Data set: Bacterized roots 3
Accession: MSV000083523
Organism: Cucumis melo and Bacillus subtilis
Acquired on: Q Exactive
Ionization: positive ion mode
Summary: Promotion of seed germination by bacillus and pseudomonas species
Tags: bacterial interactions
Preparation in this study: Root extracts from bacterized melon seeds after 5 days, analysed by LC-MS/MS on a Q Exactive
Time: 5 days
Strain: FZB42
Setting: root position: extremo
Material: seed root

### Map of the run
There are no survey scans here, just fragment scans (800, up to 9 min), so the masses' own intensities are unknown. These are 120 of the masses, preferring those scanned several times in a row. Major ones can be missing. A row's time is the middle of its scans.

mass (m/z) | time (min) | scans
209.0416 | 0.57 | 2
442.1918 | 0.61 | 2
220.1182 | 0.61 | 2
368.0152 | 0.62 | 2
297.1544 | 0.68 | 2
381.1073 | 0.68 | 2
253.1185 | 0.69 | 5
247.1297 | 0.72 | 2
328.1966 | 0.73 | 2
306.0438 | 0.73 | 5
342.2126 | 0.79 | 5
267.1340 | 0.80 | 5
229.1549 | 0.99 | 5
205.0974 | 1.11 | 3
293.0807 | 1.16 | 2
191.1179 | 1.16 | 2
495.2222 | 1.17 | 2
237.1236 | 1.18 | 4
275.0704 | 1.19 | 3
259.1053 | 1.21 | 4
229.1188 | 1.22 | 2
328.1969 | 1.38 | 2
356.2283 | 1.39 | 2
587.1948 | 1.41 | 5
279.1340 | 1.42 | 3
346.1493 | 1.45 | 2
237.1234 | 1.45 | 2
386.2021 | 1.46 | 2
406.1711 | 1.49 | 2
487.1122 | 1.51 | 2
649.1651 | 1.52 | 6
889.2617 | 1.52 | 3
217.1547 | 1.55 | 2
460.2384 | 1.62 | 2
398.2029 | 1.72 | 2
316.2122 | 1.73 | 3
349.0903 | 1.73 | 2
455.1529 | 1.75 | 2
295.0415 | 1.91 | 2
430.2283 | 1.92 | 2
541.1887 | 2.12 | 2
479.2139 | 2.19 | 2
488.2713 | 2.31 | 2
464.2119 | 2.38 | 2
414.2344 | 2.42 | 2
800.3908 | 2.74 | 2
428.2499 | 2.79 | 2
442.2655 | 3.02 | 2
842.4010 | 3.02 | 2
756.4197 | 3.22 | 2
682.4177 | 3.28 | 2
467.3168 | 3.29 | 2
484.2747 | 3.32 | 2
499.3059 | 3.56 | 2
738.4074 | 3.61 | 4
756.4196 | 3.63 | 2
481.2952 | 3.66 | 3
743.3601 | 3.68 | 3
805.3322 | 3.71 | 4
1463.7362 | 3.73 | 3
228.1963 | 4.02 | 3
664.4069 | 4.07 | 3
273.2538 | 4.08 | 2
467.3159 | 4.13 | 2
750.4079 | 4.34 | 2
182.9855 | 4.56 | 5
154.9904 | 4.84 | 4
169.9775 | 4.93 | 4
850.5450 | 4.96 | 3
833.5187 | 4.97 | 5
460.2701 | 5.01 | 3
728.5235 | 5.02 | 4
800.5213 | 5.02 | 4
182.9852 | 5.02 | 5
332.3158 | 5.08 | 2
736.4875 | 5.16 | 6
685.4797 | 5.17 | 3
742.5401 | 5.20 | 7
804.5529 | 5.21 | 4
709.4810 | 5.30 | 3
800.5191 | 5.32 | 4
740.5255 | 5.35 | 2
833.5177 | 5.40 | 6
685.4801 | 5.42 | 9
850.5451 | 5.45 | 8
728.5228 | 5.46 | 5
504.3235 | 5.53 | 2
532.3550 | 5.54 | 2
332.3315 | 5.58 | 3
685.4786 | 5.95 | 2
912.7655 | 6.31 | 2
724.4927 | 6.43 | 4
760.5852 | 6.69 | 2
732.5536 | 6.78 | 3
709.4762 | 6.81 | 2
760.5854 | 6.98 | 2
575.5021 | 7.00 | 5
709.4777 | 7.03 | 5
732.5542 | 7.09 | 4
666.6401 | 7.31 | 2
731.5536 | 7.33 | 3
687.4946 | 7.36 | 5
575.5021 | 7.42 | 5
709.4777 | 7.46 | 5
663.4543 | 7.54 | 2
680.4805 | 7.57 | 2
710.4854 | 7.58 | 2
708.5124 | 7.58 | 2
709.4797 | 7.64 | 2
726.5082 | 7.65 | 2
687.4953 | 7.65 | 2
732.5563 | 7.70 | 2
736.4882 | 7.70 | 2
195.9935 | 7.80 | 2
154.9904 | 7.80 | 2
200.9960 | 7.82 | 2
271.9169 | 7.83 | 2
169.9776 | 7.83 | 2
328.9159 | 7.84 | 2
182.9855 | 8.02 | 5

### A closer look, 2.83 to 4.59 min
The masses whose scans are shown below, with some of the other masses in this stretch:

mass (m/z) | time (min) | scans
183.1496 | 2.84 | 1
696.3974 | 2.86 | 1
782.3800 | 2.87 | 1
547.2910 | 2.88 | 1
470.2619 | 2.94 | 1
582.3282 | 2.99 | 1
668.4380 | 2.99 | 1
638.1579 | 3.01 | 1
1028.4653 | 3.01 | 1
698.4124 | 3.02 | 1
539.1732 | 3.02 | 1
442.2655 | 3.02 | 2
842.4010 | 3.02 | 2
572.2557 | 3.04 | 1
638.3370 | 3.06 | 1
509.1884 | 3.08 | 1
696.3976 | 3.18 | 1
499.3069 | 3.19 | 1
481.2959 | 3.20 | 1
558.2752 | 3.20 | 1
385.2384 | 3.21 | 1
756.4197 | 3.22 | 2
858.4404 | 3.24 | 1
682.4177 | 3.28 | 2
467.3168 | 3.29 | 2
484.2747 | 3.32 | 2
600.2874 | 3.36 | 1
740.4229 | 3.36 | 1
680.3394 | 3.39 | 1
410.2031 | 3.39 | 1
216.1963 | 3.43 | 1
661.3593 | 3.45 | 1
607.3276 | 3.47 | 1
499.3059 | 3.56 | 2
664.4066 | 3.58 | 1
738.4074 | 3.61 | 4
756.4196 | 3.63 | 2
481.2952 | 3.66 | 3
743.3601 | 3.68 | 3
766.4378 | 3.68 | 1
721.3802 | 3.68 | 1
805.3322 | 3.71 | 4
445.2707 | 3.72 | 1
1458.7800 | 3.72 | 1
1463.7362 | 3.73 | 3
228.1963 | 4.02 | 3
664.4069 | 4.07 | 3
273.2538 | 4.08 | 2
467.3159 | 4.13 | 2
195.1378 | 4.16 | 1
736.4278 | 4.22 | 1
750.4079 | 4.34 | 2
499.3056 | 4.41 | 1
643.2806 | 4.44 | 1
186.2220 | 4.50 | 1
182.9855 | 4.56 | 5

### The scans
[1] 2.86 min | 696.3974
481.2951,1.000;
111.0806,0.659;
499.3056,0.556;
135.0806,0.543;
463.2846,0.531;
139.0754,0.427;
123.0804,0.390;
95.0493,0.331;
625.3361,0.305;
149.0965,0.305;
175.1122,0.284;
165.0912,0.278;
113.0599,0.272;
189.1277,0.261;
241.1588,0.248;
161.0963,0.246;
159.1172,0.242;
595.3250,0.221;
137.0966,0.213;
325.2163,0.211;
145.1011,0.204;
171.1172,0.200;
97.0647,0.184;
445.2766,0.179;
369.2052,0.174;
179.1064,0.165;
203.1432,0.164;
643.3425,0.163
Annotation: Likely formula C36H54O12 ([M+NH4]+, ion C36H58NO12+). Estimated probability 0.99.
Chance of each structure for C36H54O12 [M+NH4]+:
- arvenin III, CC(C)(O)C=CC(=O)C(C)(O)C1C(O)CC2(C)C3CC=C4C(CC(OC5OC(CO)C(O)C(O)C5O)C(=O)C4(C)C)C3(C)C(=O)CC12C 12%
- other 88%
Peaks:
- 625.3361 = C36H49O9+
- 499.3056 = C30H43O6+
- 369.2052 = C23H29O4+
- 325.2163 = C22H29O2+
- 241.1588 = C17H21O+
- 203.1432 = C14H19O+
- 189.1277 = C13H17O+
- 179.1064 = C11H15O2+
- 175.1122 = C12H15O+
- 171.1172 = C13H15+
- 165.0912 = C10H13O2+
- 161.0963 = C11H13O+
- 159.1172 = C12H15+
- 149.0965 = C10H13O+
- 145.1011 = C11H13+
- 139.0754 = C8H11O2+
- 137.0966 = C9H13O+
- 135.0806 = C9H11O+
- 123.0804 = C8H11O+
- 113.0599 = C6H9O2+
- 111.0806 = C7H11O+
- 97.0647 = C6H9O+
- 95.0493 = C6H7O+

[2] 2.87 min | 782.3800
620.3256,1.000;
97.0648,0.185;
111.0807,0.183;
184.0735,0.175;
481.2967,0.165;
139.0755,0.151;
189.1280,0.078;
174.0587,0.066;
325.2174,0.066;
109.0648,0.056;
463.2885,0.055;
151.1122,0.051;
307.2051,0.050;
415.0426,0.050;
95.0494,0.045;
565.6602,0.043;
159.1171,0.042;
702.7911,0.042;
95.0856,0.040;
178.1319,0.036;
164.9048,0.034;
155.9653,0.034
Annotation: Likely formula C39H59NO13S ([M+H]+, ion C39H60NO13S+). Estimated probability 0.76. Class: Steroids and steroid derivatives. A better scan would help confirm this.
Peaks:
- 620.3256 = C33H50NO8S+
- 463.2885 = C27H43O4S+
- 307.2051 = C22H27O+
- 189.1280 = C13H17O+
- 174.0587 = C7H12NO2S+
- 159.1171 = C12H15+
- 151.1122 = C10H15O+
- 139.0755 = C8H11O2+
- 111.0807 = C7H11O+
- 109.0648 = C7H9O+
- 97.0648 = C6H9O+
- 95.0856 = C7H11+
- 95.0494 = C6H7O+

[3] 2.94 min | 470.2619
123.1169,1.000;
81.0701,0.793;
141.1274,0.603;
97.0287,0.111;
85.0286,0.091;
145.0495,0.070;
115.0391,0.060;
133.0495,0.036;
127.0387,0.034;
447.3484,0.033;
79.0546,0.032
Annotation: Tentative composition C20H40NO11+. Estimated probability 0.73.
Peaks:
- 145.0495 = C6H9O4+
- 141.1274 = C9H17O+
- 123.1169 = C9H15+
- 115.0391 = C5H7O3+
- 97.0287 = C5H5O2+
- 85.0286 = C4H5O2+
- 81.0701 = C6H9+

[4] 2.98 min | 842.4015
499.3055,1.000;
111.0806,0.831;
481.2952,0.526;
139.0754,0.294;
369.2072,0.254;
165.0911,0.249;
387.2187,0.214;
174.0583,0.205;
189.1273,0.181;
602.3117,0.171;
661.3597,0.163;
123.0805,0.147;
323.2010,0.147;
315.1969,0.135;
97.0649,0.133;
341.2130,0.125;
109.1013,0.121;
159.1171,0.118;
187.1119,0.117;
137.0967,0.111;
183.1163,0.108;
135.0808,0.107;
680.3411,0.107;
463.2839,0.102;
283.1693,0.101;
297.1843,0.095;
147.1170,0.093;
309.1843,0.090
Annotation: Tentative composition C41H64NO15S+. Estimated probability 0.69.
Peaks:
- 680.3411 = C35H52O13+•
- 661.3597 = C36H53O11+
- 602.3117 = C30H50O10S+•
- 499.3055 = C30H43O6+
- 481.2952 = C30H41O5+
- 463.2839 = C30H39O4+
- 387.2187 = C26H29NO2+•
- 369.2072 = C23H29O4+
- 341.2130 = C25H27N+•
- 323.2010 = C22H27O2+
- 309.1843 = C21H25O2+
- 297.1843 = C20H25O2+
- 283.1693 = C19H23O2+
- 189.1273 = C13H17O+
- 187.1119 = C13H15O+
- 183.1163 = C14H15+
- 174.0583 = C7H12NO2S+
- 165.0911 = C10H13O2+
- 159.1171 = C12H15+
- 147.1170 = C11H15+
- 139.0754 = C8H11O2+
- 137.0967 = C9H13O+
- 135.0808 = C9H11O+
- 123.0805 = C8H11O+
- 111.0806 = C7H11O+
- 109.1013 = C8H13+
- 97.0649 = C6H9O+

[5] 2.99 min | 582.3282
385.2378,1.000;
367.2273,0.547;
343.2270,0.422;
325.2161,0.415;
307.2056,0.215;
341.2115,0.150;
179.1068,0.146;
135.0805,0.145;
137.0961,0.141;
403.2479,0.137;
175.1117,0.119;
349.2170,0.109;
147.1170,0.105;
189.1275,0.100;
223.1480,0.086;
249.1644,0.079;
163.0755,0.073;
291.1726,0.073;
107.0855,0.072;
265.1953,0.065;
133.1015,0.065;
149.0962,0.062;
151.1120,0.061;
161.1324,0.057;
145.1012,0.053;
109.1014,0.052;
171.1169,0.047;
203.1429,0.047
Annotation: Tentatively CC(=O)C1C(O)CC2(C)C3CC=C4C(CC(OC5OC(CO)C(O)C(O)C5O)C(=O)C4(C)C)C3(C)C(=O)CC12C or a related isomer (C30H44O10, [M+NH4]+). Estimated probability 0.51.
Chance of each structure for C30H44O10 [M+NH4]+:
- CC(=O)C1C(O)CC2(C)C3CC=C4C(CC(OC5OC(CO)C(O)C(O)C5O)C(=O)C4(C)C)C3(C)C(=O)CC12C 39%
- other 61%
Peaks:
- 403.2479 = C24H35O5+
- 385.2378 = C24H33O4+
- 343.2270 = C22H31O3+
- 341.2115 = C22H29O3+
- 325.2161 = C22H29O2+
- 307.2056 = C22H27O+
- 265.1953 = C20H25+
- 249.1644 = C19H21+
- 223.1480 = C17H19+
- 203.1429 = C14H19O+
- 189.1275 = C13H17O+
- 179.1068 = C11H15O2+
- 175.1117 = C12H15O+
- 171.1169 = C13H15+
- 163.0755 = C10H11O2+
- 161.1324 = C12H17+
- 151.1120 = C10H15O+
- 149.0962 = C10H13O+
- 147.1170 = C11H15+
- 145.1012 = C11H13+
- 137.0961 = C9H13O+
- 135.0805 = C9H11O+
- 133.1015 = C10H13+
- 109.1014 = C8H13+
- 107.0855 = C8H11+

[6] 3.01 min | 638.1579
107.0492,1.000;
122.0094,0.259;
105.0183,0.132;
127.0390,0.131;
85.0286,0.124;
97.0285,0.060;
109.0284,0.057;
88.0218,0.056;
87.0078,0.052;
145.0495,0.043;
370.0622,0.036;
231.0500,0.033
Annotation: Fragments with one fitting formula: 127.0390 C6H7O3+, 109.0284 C6H5O2+, 107.0492 C7H7O+, 105.0183 C3H5O4+, 97.0285 C5H5O2+, 87.0078 C3H3O3+, 85.0286 C4H5O2+.

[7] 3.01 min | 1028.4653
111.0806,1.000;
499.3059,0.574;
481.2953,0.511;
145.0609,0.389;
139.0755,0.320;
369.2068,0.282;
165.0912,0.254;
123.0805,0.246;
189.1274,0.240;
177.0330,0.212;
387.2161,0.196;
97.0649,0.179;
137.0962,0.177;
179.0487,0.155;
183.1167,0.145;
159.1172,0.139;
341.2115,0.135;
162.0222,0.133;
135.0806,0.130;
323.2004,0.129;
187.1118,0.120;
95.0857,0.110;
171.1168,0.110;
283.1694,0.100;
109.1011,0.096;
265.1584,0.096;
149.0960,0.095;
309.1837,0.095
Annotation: Tentative composition C48H74N3O19S+. Estimated probability 0.73.
Peaks:
- 369.2068 = C23H29O4+
- 189.1274 = C13H17O+
- 187.1118 = C13H15O+
- 183.1167 = C14H15+
- 171.1168 = C13H15+
- 165.0912 = C10H13O2+
- 162.0222 = C5H8NO3S+
- 159.1172 = C12H15+
- 149.0960 = C10H13O+
- 145.0609 = C5H9N2O3+
- 139.0755 = C8H11O2+
- 137.0962 = C9H13O+
- 135.0806 = C9H11O+
- 123.0805 = C8H11O+
- 111.0806 = C7H11O+
- 109.1011 = C8H13+
- 97.0649 = C6H9O+
- 95.0857 = C7H11+

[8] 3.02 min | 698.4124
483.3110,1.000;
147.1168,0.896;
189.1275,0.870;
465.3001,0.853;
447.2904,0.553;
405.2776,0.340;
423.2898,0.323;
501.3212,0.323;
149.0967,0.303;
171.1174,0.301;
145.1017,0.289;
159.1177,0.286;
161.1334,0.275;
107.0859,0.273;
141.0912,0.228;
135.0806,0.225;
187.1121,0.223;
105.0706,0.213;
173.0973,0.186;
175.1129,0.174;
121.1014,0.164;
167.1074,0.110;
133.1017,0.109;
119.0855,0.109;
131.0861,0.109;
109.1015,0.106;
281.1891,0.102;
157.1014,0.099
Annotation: The ion is C36H60NO12+. Estimated probability 0.99.
Peaks:
- 501.3212 = C30H45O6+
- 189.1275 = C13H17O+
- 187.1121 = C13H15O+
- 171.1174 = C13H15+
- 167.1074 = C10H15O2+
- 161.1334 = C12H17+
- 159.1177 = C12H15+
- 157.1014 = C12H13+
- 149.0967 = C10H13O+
- 147.1168 = C11H15+
- 145.1017 = C11H13+
- 141.0912 = C8H13O2+
- 135.0806 = C9H11O+
- 133.1017 = C10H13+
- 131.0861 = C10H11+
- 121.1014 = C9H13+
- 119.0855 = C9H11+
- 109.1015 = C8H13+
- 107.0859 = C8H11+
- 105.0706 = C8H9+

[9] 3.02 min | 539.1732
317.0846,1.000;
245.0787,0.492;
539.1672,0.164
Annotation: Likely formula C23H32O13 ([M+Na]+, ion C23H32NaO13+). A better scan would help confirm this. Estimated probability 0.90.
Peaks:
- 317.0846 = C11H18NaO9+
- 245.0787 = C12H14NaO4+

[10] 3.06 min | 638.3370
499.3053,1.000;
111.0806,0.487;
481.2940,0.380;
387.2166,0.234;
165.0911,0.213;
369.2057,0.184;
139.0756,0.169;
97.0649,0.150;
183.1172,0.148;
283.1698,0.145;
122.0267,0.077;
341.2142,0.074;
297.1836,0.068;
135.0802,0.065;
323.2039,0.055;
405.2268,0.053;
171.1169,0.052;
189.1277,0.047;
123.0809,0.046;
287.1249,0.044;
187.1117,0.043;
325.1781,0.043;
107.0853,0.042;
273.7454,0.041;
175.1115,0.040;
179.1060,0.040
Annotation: Tentative composition C33H52NO9S+. Estimated probability 0.76.
Peaks:
- 499.3053 = C30H43O6+
- 481.2940 = C30H41O5+
- 405.2268 = C23H33O6+
- 387.2166 = C23H31O5+
- 369.2057 = C23H29O4+
- 341.2142 = C19H33O3S+
- 323.2039 = C19H31O2S+
- 283.1698 = C19H23O2+
- 189.1277 = C13H17O+
- 187.1117 = C13H15O+
- 183.1172 = C14H15+
- 175.1115 = C12H15O+
- 171.1169 = C13H15+
- 165.0911 = C10H13O2+
- 139.0756 = C8H11O2+
- 135.0802 = C9H11O+
- 123.0809 = C8H11O+
- 122.0267 = C3H8NO2S+
- 111.0806 = C7H11O+
- 107.0853 = C8H11+
- 97.0649 = C6H9O+

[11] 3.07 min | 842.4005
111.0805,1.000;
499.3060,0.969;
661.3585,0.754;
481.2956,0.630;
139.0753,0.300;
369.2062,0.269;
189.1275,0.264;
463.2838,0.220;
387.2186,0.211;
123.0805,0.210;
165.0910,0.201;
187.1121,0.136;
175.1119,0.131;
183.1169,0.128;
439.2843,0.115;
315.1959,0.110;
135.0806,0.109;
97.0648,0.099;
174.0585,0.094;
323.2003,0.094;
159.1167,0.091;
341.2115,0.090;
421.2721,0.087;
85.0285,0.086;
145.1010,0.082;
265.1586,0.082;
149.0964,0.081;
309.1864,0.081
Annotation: Tentative composition C41H64NO15S+. Estimated probability 0.69.
Peaks:
- 661.3585 = C36H53O11+
- 499.3060 = C30H43O6+
- 481.2956 = C30H41O5+
- 463.2838 = C30H39O4+
- 439.2843 = C28H39O4+
- 387.2186 = C26H29NO2+•
- 369.2062 = C23H29O4+
- 341.2115 = C22H29O3+
- 323.2003 = C22H27O2+
- 315.1959 = C20H27O3+
- 265.1586 = C19H21O+
- 189.1275 = C13H17O+
- 187.1121 = C13H15O+
- 183.1169 = C14H15+
- 175.1119 = C12H15O+
- 174.0585 = C7H12NO2S+
- 165.0910 = C10H13O2+
- 159.1167 = C12H15+
- 149.0964 = C10H13O+
- 145.1010 = C11H13+
- 139.0753 = C8H11O2+
- 135.0806 = C9H11O+
- 123.0805 = C8H11O+
- 111.0805 = C7H11O+
- 97.0648 = C6H9O+
- 85.0285 = C4H5O2+

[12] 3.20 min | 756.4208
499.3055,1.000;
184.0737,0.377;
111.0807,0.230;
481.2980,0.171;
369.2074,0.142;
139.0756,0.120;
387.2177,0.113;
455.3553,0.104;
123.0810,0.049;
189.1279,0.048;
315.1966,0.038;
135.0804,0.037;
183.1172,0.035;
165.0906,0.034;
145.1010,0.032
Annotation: Fragments with one fitting formula: 139.0756 C8H11O2+, 111.0807 C7H11O+.

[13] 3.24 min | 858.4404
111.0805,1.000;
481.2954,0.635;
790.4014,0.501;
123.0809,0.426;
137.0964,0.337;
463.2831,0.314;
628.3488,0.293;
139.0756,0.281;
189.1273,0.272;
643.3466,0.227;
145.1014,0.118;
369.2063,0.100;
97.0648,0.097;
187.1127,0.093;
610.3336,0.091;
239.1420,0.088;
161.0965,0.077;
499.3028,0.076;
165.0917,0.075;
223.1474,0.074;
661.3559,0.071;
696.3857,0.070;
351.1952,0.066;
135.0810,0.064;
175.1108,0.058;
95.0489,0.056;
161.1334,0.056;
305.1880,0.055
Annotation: Fragments with one fitting formula: 145.1014 C11H13+, 139.0756 C8H11O2+, 137.0964 C9H13O+, 123.0809 C8H11O+, 111.0805 C7H11O+, 97.0648 C6H9O+, 95.0489 C6H7O+.

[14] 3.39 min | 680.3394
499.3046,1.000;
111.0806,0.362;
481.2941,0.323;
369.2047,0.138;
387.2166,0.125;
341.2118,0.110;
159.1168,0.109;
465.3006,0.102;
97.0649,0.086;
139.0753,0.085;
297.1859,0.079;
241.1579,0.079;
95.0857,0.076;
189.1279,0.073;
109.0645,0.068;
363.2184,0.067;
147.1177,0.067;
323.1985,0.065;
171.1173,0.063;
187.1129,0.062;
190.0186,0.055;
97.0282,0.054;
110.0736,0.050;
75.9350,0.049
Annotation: Fragments with one fitting formula: 171.1173 C13H15+, 159.1168 C12H15+, 139.0753 C8H11O2+, 111.0806 C7H11O+, 109.0645 C7H9O+, 97.0649 C6H9O+, 97.0282 C5H5O2+, 95.0857 C7H11+.

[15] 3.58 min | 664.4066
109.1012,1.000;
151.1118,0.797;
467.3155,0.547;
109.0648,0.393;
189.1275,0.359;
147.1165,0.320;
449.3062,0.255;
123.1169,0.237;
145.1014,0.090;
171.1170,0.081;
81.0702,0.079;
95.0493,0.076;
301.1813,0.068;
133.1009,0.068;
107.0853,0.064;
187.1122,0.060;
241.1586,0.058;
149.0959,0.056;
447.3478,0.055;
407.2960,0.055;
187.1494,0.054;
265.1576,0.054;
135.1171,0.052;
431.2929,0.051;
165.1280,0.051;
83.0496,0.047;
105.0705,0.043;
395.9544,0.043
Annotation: Likely formula C36H54O10 ([M+NH4]+, ion C36H58NO10+). Estimated probability 0.87.
Peaks:
- 467.3155 = C30H43O4+
- 447.3478 = C28H47O4+
- 241.1586 = C17H21O+
- 189.1275 = C13H17O+
- 187.1122 = C13H15O+
- 171.1170 = C13H15+
- 165.1280 = C11H17O+
- 151.1118 = C10H15O+
- 149.0959 = C10H13O+
- 147.1165 = C11H15+
- 145.1014 = C11H13+
- 135.1171 = C10H15+
- 133.1009 = C10H13+
- 123.1169 = C9H15+
- 109.1012 = C8H13+
- 109.0648 = C7H9O+
- 107.0853 = C8H11+
- 105.0705 = C8H9+
- 95.0493 = C6H7O+
- 83.0496 = C5H7O+
- 81.0702 = C6H9+

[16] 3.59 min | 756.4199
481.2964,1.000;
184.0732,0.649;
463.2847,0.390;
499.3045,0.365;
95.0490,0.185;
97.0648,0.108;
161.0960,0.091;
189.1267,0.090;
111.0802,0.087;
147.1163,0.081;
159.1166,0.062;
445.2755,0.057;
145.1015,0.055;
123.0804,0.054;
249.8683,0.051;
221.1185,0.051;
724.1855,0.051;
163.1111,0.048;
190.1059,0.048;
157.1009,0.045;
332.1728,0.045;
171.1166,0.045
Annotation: Fragments with one fitting formula: 159.1166 C12H15+, 145.1015 C11H13+, 123.0804 C8H11O+, 111.0802 C7H11O+, 97.0648 C6H9O+, 95.0490 C6H7O+.

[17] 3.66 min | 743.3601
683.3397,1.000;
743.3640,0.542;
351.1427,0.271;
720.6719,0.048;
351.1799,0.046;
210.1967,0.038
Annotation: Likely Cucurbitacin B 2-O-beta-D-glucoside, CC(=O)OC(C)(C)C=CC(=O)C(C)(O)C1C(O)CC2(C)C3CC=C4C(CC(OC5OC(CO)C(O)C(O)C5O)C(=O)C4(C)C)C3(C)C(=O)CC12C or a close isomer (C38H56O13, [M+Na]+). Estimated probability 0.87.
Chance of each structure for C38H56O13 [M+Na]+:
- Cucurbitacin B 2-O-beta-D-glucoside, CC(=O)OC(C)(C)C=CC(=O)C(C)(O)C1C(O)CC2(C)C3CC=C4C(CC(OC5OC(CO)C(O)C(O)C5O)C(=O)C4(C)C)C3(C)C(=O)CC12C 49%
- CC(=O)OC(C)(C)C=CC(=O)C(C)(O)C1C(OC2OC(CO)C(O)C(O)C2O)CC2(C)C3CC=C4C(CC(O)C(=O)C4(C)C)C3(C)C(=O)CC12C 5%
- CC(=O)OC(C)(C)C=CC(=O)C(C)(O)C1C(O)CC2(C)C3CC=C4C(CC5OC6OC(CO)C(O)C(O)C6OC5(O)C4(C)C)C3(C)C(=O)CC12C 5%
- other 41%
Peaks:
- 743.3640 = C38H56NaO13+ (precursor)
- 683.3397 = C36H52NaO11+
- 351.1799 = C19H27O6+

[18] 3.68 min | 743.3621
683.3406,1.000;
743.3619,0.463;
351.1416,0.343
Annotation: Likely Cucurbitacin B 2-O-beta-D-glucoside, CC(=O)OC(C)(C)C=CC(=O)C(C)(O)C1C(O)CC2(C)C3CC=C4C(CC(OC5OC(CO)C(O)C(O)C5O)C(=O)C4(C)C)C3(C)C(=O)CC12C or a close isomer (C38H56O13, [M+Na]+). Estimated probability 0.87. Class: Steroids and steroid derivatives.
Chance of each structure for C38H56O13 [M+Na]+:
- Cucurbitacin B 2-O-beta-D-glucoside, CC(=O)OC(C)(C)C=CC(=O)C(C)(O)C1C(O)CC2(C)C3CC=C4C(CC(OC5OC(CO)C(O)C(O)C5O)C(=O)C4(C)C)C3(C)C(=O)CC12C 49%
- CC(=O)OC(C)(C)C=CC(=O)C(C)(O)C1C(OC2OC(CO)C(O)C(O)C2O)CC2(C)C3CC=C4C(CC(O)C(=O)C4(C)C)C3(C)C(=O)CC12C 5%
- CC(=O)OC(C)(C)C=CC(=O)C(C)(O)C1C(O)CC2(C)C3CC=C4C(CC5OC6OC(CO)C(O)C(O)C6OC5(O)C4(C)C)C3(C)C(=O)CC12C 5%
- other 41%
Peaks:
- 743.3619 = C38H56NaO13+ (precursor)
- 683.3406 = C36H52NaO11+
- 351.1416 = C16H24NaO7+

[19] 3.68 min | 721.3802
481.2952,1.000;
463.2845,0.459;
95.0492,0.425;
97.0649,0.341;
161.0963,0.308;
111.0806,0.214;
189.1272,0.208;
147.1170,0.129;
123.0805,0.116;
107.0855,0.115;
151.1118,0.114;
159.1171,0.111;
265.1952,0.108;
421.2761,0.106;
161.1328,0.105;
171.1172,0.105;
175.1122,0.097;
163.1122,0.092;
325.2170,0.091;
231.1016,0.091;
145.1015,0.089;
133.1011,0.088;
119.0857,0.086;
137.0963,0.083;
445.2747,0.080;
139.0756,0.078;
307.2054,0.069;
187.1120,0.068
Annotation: Appears at about the same time as scan 17, and together they fit one molecule, C38H56O13, as [M+Na]+ there and [M+H]+ here. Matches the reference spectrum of Cucurbitacin B 2-O-beta-D-glucoside. Formula C38H56O13, ion [M+H]+, structure CC(=O)OC(C)(C)C=CC(=O)C(C)(O)C1C(O)CC2(C)C3CC=C4C(CC(OC5OC(CO)C(O)C(O)C5O)C(=O)C4(C)C)C3(C)C(=O)CC12C. Stereochemistry is not determined.
Peaks:
- 481.2952 = C30H41O5+
- 463.2845 = C30H39O4+
- 325.2170 = C22H29O2+
- 307.2054 = C22H27O+
- 265.1952 = C20H25+
- 231.1016 = C14H15O3+
- 189.1272 = C13H17O+
- 187.1120 = C13H15O+
- 175.1122 = C12H15O+
- 171.1172 = C13H15+
- 163.1122 = C11H15O+
- 161.1328 = C12H17+
- 161.0963 = C11H13O+
- 159.1171 = C12H15+
- 151.1118 = C10H15O+
- 147.1170 = C11H15+
- 145.1015 = C11H13+
- 139.0756 = C8H11O2+
- 137.0963 = C9H13O+
- 133.1011 = C10H13+
- 123.0805 = C8H11O+
- 119.0857 = C9H11+
- 111.0806 = C7H11O+
- 107.0855 = C8H11+
- 97.0649 = C6H9O+
- 95.0492 = C6H7O+

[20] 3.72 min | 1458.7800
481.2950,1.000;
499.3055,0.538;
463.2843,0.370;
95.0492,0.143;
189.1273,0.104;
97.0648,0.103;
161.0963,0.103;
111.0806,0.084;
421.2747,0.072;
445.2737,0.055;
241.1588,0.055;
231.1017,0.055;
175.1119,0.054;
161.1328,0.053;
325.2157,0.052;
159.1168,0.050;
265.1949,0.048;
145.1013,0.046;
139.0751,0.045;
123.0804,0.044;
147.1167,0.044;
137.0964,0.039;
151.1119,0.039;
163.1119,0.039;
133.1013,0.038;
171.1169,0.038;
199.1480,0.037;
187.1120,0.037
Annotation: Tentatively Cucurbitacin B 2-O-beta-D-glucoside, CC(=O)OC(C)(C)C=CC(=O)C(C)(O)C1C(O)CC2(C)C3CC=C4C(CC(OC5OC(CO)C(O)C(O)C5O)C(=O)C4(C)C)C3(C)C(=O)CC12C or a related isomer (C38H56O13, [2M+NH4]+). Estimated probability 0.69. Class: Steroids and steroid derivatives. Another ion of the same compound would help confirm this.
Peaks:
- 499.3055 = C30H43O6+
- 481.2950 = C30H41O5+
- 463.2843 = C30H39O4+
- 445.2737 = C30H37O3+
- 421.2747 = C28H37O3+
- 325.2157 = C22H29O2+
- 265.1949 = C20H25+
- 241.1588 = C17H21O+
- 231.1017 = C14H15O3+
- 189.1273 = C13H17O+
- 175.1119 = C12H15O+
- 161.1328 = C12H17+
- 161.0963 = C11H13O+
- 159.1168 = C12H15+
- 147.1167 = C11H15+
- 145.1013 = C11H13+
- 139.0751 = C8H11O2+
- 123.0804 = C8H11O+
- 111.0806 = C7H11O+
- 97.0648 = C6H9O+
- 95.0492 = C6H7O+

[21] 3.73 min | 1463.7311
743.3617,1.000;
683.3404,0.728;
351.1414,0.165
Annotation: Comes out with scan 17, and the two masses fit one molecule, C38H56O13, as [M+Na]+ there and [2M+Na]+ here. The ion is then C76H112NaO26+.

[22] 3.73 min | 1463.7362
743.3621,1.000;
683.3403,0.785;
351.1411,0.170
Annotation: Appears at about the same time as scan 17, and together they fit one molecule, C38H56O13, as [M+Na]+ there and [2M+Na]+ here. The ion is then C76H112NaO26+.

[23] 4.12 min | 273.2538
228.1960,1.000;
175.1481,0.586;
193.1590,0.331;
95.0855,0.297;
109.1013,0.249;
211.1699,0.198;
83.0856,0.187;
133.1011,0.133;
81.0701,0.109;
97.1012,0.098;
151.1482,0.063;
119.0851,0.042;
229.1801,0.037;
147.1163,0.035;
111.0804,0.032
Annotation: Precursor loses C2H7N to 228.1960. Fragments with one fitting formula: 151.1482 C11H19+, 109.1013 C8H13+, 97.1012 C7H13+, 95.0855 C7H11+, 83.0856 C6H11+, 81.0701 C6H9+. Ranked ion formulas (unconfirmed): C15H33N2O2+ 0.43.

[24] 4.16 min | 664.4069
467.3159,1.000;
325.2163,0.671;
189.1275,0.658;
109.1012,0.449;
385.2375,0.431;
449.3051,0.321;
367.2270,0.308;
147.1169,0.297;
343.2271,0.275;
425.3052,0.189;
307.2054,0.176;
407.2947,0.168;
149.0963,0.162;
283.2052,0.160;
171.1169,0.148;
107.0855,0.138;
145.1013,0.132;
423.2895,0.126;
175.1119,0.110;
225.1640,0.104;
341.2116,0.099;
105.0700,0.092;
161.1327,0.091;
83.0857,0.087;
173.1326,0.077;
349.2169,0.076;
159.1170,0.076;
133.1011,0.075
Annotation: Likely formula C36H54O10 ([M+NH4]+, ion C36H58NO10+). Estimated probability 0.90.
Chance of each structure for C36H54O10 [M+NH4]+:
- CC(C)=CC1CC(C)(O)C2C(CC3(C)C4CC=C5C(CC(OC6OC(CO)C(O)C(O)C6O)C(=O)C5(C)C)C4(C)C(=O)CC23C)O1 (in silico) 12%
- other 88%
Peaks:
- 467.3159 = C30H43O4+
- 425.3052 = C28H41O3+
- 423.2895 = C28H39O3+
- 407.2947 = C28H39O2+
- 385.2375 = C24H33O4+
- 367.2270 = C24H31O3+
- 349.2169 = C24H29O2+
- 343.2271 = C22H31O3+
- 341.2116 = C22H29O3+
- 325.2163 = C22H29O2+
- 307.2054 = C22H27O+
- 283.2052 = C20H27O+
- 225.1640 = C17H21+
- 189.1275 = C13H17O+
- 175.1119 = C12H15O+
- 173.1326 = C13H17+
- 171.1169 = C13H15+
- 161.1327 = C12H17+
- 159.1170 = C12H15+
- 149.0963 = C10H13O+
- 147.1169 = C11H15+
- 145.1013 = C11H13+
- 133.1011 = C10H13+
- 109.1012 = C8H13+
- 107.0855 = C8H11+
- 105.0700 = C8H9+
- 83.0857 = C6H11+

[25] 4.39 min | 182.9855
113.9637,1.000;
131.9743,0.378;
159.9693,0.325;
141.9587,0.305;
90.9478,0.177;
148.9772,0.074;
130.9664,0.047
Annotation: Likely inorganic or metal-containing ion. Estimated probability 0.80.

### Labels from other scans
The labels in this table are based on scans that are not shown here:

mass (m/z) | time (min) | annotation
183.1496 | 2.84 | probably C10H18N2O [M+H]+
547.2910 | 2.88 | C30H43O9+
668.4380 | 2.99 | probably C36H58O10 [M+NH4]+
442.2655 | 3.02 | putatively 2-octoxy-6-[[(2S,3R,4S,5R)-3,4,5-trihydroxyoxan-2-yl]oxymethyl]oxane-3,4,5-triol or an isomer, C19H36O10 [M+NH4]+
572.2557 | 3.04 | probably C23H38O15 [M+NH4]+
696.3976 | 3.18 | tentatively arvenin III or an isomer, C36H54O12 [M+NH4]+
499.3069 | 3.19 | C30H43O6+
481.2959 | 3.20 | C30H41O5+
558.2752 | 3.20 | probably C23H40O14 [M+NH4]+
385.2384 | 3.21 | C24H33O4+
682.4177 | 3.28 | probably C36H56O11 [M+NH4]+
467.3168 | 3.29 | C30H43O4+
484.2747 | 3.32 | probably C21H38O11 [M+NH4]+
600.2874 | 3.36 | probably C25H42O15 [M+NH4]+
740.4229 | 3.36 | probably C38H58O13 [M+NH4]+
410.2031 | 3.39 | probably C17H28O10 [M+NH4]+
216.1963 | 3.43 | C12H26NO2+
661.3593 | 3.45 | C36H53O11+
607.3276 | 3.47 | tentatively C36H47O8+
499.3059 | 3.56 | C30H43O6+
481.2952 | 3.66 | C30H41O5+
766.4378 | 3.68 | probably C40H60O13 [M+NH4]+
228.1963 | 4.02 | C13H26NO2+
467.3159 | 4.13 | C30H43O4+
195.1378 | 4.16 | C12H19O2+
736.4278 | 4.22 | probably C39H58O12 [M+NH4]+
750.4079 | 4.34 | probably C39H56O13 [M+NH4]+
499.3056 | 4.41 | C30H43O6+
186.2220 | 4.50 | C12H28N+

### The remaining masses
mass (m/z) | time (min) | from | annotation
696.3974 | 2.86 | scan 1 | probably C36H54O12 [M+NH4]+
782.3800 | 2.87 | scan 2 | probably C39H59NO13S [M+H]+
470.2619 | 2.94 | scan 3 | tentatively C20H40NO11+
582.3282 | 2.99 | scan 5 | tentatively CC(=O)C1C(O)CC2(C)C3CC=C4C(CC(OC5OC(CO)C(O)C(O)C5O)C(=O)C4(C)C)C3(C)C(=O)CC12C or an isomer, C30H44O10 [M+NH4]+
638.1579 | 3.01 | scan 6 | unknown
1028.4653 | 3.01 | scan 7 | tentatively C48H74N3O19S+
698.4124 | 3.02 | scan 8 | C36H60NO12+
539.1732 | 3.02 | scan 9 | probably C23H32O13 [M+Na]+
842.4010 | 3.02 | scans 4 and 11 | tentatively C41H64NO15S+
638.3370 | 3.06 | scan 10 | tentatively C33H52NO9S+
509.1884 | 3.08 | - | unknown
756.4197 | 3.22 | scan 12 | unknown
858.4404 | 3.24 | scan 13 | unknown
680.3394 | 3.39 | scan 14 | unknown
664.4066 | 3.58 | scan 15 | probably C36H54O10 [M+NH4]+
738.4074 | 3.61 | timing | probably [M+NH4]+ of the molecule that gives 721.3802 (putatively Cucurbitacin B 2-O-beta-D-glucoside or an isomer)
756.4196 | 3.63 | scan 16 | unknown
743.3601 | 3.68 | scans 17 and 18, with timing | probably [M+Na]+ of the molecule that gives 721.3802 (putatively Cucurbitacin B 2-O-beta-D-glucoside or an isomer)
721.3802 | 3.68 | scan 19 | putatively Cucurbitacin B 2-O-beta-D-glucoside or an isomer, C38H56O13 [M+H]+
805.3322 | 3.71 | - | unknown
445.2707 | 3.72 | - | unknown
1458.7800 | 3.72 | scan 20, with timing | probably [2M+NH4]+ of the molecule that gives 721.3802 (putatively Cucurbitacin B 2-O-beta-D-glucoside or an isomer)
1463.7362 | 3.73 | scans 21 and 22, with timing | probably [2M+Na]+ of the molecule that gives 721.3802 (putatively Cucurbitacin B 2-O-beta-D-glucoside or an isomer)
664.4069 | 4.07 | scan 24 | probably C36H54O10 [M+NH4]+
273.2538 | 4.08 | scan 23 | unknown
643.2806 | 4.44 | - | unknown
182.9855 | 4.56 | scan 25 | probably an inorganic or metal-containing ion

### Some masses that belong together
- At 3.68 min, 5 masses probably come from one molecule, putatively Cucurbitacin B 2-O-beta-D-glucoside or an isomer (C38H56O13): 721.3802 [M+H]+, 743.3601 [M+Na]+, 738.4074 [M+NH4]+, 1463.7362 [2M+Na]+ and 1458.7800 [2M+NH4]+.